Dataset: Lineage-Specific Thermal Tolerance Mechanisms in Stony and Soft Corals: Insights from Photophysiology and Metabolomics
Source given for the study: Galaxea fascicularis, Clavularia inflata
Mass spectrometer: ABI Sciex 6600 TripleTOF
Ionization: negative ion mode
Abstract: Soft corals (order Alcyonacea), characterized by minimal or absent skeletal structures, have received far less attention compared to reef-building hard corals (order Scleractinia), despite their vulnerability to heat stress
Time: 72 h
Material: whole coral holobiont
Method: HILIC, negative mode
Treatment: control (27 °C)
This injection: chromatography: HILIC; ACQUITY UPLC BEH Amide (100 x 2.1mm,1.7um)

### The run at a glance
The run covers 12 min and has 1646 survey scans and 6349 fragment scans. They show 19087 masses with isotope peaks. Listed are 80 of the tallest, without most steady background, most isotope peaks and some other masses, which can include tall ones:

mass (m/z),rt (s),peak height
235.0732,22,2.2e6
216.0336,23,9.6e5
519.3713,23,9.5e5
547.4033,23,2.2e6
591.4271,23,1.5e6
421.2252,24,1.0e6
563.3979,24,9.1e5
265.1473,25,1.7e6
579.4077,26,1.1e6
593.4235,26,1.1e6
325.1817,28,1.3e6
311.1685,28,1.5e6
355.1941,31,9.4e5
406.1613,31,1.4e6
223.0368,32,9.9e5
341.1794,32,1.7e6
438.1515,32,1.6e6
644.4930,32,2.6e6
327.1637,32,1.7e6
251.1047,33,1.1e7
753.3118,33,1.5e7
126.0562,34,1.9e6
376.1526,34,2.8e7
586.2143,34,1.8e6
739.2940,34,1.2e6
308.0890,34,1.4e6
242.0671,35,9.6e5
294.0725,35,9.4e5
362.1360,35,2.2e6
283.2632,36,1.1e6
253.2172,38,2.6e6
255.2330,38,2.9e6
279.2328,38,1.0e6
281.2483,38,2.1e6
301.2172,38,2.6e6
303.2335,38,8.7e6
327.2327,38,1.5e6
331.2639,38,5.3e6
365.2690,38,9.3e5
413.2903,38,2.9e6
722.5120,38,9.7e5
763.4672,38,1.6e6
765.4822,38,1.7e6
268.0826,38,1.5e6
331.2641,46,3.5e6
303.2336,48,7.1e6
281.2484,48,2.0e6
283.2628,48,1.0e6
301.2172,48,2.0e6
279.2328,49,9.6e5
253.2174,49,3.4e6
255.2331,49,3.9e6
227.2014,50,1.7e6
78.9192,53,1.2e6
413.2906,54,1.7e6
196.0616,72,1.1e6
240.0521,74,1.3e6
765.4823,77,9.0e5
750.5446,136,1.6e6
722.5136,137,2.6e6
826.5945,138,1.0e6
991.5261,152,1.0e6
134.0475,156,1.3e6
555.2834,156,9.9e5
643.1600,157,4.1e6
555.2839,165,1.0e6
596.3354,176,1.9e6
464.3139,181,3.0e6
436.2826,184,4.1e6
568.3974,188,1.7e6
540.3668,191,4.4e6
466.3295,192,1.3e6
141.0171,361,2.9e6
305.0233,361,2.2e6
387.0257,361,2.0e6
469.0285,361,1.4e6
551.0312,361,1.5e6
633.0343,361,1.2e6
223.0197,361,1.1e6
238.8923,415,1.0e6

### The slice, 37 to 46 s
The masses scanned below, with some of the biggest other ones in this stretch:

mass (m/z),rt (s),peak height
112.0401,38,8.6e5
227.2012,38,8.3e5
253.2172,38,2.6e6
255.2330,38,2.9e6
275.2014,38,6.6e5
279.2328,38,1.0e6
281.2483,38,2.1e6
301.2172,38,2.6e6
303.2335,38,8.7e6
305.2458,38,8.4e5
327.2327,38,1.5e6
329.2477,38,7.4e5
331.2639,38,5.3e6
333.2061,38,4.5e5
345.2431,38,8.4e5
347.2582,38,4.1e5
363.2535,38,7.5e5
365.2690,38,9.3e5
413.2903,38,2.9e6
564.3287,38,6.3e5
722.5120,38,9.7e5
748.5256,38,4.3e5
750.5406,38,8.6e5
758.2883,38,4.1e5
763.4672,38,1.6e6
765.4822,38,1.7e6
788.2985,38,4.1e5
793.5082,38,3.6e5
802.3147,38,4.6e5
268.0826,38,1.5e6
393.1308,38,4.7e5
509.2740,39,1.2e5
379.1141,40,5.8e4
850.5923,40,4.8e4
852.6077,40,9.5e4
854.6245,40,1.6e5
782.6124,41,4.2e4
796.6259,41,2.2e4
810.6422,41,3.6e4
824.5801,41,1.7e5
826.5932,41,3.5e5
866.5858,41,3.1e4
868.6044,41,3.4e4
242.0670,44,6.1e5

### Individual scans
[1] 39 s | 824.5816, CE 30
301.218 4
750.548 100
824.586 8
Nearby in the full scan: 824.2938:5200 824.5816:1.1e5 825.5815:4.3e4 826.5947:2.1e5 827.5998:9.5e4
Ion formula C46H83NO9P-; adduct and structure open.

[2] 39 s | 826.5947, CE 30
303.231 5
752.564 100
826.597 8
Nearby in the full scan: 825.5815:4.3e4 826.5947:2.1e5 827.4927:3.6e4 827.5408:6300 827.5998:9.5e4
Ion formula C46H85NO9P-; adduct and structure open.

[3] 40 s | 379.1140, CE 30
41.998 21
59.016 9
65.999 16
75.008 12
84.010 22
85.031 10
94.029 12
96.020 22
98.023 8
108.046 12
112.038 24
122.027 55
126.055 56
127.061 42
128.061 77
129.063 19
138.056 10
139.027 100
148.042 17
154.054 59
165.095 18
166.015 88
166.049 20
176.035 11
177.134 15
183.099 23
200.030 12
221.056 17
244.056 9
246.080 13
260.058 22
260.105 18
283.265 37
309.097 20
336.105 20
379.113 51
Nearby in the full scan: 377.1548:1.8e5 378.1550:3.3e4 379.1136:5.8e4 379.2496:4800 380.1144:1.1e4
Mass differences fit C8H13NO5 to 176.035. By mass alone: 84.010 C3H2NO2-, 75.008 C2H3O3-. No formula scored well. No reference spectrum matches.

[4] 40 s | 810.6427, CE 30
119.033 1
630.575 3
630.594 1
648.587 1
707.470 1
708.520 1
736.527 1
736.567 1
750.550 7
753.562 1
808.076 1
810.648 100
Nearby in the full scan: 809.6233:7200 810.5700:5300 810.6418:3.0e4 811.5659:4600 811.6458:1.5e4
Mass differences fit C6H10O5 to 648.587, C6H12O6 to 630.575. No formula scored well. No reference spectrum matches.

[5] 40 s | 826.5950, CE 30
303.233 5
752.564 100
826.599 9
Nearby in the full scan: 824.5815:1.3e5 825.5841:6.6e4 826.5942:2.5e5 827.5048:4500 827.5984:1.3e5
Ion formula C46H85NO9P-; adduct and structure open.

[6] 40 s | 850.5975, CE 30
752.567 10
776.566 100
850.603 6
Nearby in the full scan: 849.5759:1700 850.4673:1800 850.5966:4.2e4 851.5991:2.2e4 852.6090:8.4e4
Ion formula C48H85NO9P-; adduct and structure open. This scan alone may not settle the call.

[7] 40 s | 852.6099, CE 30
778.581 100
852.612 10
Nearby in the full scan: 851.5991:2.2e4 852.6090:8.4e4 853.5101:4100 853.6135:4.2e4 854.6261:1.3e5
Ion formula probably C48H87NO9P-.

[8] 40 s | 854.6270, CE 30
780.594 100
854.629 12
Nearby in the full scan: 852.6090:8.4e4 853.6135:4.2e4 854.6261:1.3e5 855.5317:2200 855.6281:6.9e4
Ion formula probably C48H89NO9P-.

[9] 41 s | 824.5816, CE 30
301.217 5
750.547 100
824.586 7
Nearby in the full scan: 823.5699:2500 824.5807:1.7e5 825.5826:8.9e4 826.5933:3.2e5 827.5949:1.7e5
Ion formula C46H83NO9P-; adduct and structure open. (p = 0.99).
Peak assignments: 301.217 C20H29O2-; 824.586 C46H83NO9P- (precursor)

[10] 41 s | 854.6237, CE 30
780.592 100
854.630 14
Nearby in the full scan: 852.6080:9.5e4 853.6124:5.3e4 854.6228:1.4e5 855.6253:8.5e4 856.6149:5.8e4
Ion formula probably C48H89NO9P-. (p = 0.84) Class: Glycerophospholipids.

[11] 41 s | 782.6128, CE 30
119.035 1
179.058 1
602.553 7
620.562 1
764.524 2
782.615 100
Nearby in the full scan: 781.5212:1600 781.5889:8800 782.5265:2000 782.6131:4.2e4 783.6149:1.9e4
Lipid HexCer 39:2;O3 (C45H85NO9, [M-H]-); chains and positions are not fixed. This scan alone may not settle the call. (p = 0.91).
Peak assignments: 119.035 C4H7O4-; 602.553 C39H72NO3-; 620.562 C39H74NO4-; 782.615 C45H84NO9- (precursor)

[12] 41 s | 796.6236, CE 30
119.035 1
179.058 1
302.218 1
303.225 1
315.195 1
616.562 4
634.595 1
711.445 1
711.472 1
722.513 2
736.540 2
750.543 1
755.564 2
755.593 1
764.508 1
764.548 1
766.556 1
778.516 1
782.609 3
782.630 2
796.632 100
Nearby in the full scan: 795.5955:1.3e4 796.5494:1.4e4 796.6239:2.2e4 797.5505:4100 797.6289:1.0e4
Ion formula probably C46H86NO9-. This scan alone may not settle the call.

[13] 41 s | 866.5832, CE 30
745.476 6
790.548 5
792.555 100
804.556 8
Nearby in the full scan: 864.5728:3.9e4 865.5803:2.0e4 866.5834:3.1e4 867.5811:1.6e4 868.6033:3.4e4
Ion formula C48H83NO10P-; adduct and structure open. (p = 0.95) Class: Glycerophospholipids. What was isolated is the M+2 isotope of that ion.

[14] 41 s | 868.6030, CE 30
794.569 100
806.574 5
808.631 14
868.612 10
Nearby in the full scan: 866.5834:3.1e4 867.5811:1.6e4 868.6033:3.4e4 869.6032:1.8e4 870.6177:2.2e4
Ion formula probably C48H87NO10P-. (p = 0.82)

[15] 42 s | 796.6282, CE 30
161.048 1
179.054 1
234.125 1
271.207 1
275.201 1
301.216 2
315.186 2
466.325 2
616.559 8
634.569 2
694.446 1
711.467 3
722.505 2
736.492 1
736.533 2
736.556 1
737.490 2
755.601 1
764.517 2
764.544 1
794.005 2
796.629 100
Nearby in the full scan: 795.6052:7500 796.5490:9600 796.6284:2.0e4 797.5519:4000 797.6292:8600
Ion C46H86NO9-, likely [M-H]- of C46H87NO9; structure open. (p = 0.79).
Peak assignments: 179.054 C6H11O6-; 271.207 C19H27O-; 275.201 C18H27O2-; 301.216 C20H29O2-; 755.601 C44H83O9- loss of C2H3N; 796.629 C46H86NO9- (precursor)

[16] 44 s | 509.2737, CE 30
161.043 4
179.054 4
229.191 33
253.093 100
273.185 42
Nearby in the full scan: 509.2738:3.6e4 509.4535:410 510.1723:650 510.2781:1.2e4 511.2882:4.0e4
Probably MGMG 18:5, C27H42O9, as [M-H]-. (p = 0.79).
Peak assignments: 253.093 C9H17O8-; 273.185 C18H25O2-

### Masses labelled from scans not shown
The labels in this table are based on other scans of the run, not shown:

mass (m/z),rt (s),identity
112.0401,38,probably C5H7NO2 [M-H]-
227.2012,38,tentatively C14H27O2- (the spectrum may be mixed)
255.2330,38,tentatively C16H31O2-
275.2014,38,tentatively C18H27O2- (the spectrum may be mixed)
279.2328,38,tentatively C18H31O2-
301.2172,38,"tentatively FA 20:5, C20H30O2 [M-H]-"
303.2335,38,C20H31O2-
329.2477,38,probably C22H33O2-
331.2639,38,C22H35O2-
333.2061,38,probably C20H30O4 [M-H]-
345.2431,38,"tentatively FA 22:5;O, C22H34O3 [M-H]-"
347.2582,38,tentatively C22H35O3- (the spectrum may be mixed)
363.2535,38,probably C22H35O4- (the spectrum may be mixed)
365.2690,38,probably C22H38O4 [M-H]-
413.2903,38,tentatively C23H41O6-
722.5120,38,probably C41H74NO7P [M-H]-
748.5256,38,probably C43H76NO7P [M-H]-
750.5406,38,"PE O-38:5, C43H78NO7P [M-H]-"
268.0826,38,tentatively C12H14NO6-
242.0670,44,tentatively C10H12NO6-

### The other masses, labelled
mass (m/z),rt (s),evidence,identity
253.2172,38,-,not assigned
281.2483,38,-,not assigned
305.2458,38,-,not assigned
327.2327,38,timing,probably [M-H-H2O]- of the molecule that gives 345.2431 (tentatively FA 22:5;O)
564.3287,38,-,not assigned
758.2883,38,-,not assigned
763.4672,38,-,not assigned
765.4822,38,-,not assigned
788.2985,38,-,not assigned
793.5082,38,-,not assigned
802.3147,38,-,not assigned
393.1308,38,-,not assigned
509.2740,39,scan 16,"likely MGMG 18:5, C27H42O9 [M-H]-"
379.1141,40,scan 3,not assigned
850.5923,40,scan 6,probably C48H85NO9P-
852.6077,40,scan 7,tentatively C48H87NO9P-
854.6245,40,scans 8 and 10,tentatively C48H89NO9P-
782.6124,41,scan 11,"likely HexCer 39:2;O3, C45H85NO9 [M-H]-"
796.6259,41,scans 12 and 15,probably C46H87NO9 [M-H]-
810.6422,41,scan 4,not assigned
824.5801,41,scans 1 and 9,probably C46H83NO9P-
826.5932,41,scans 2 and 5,probably C46H85NO9P-
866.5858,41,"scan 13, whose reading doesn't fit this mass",not assigned
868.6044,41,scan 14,tentatively C48H87NO10P-

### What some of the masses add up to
- At 38 s, 2 masses probably come from one molecule, tentatively FA 22:5;O (C22H34O3): 345.2431 [M-H]- and 327.2327 [M-H-H2O]-.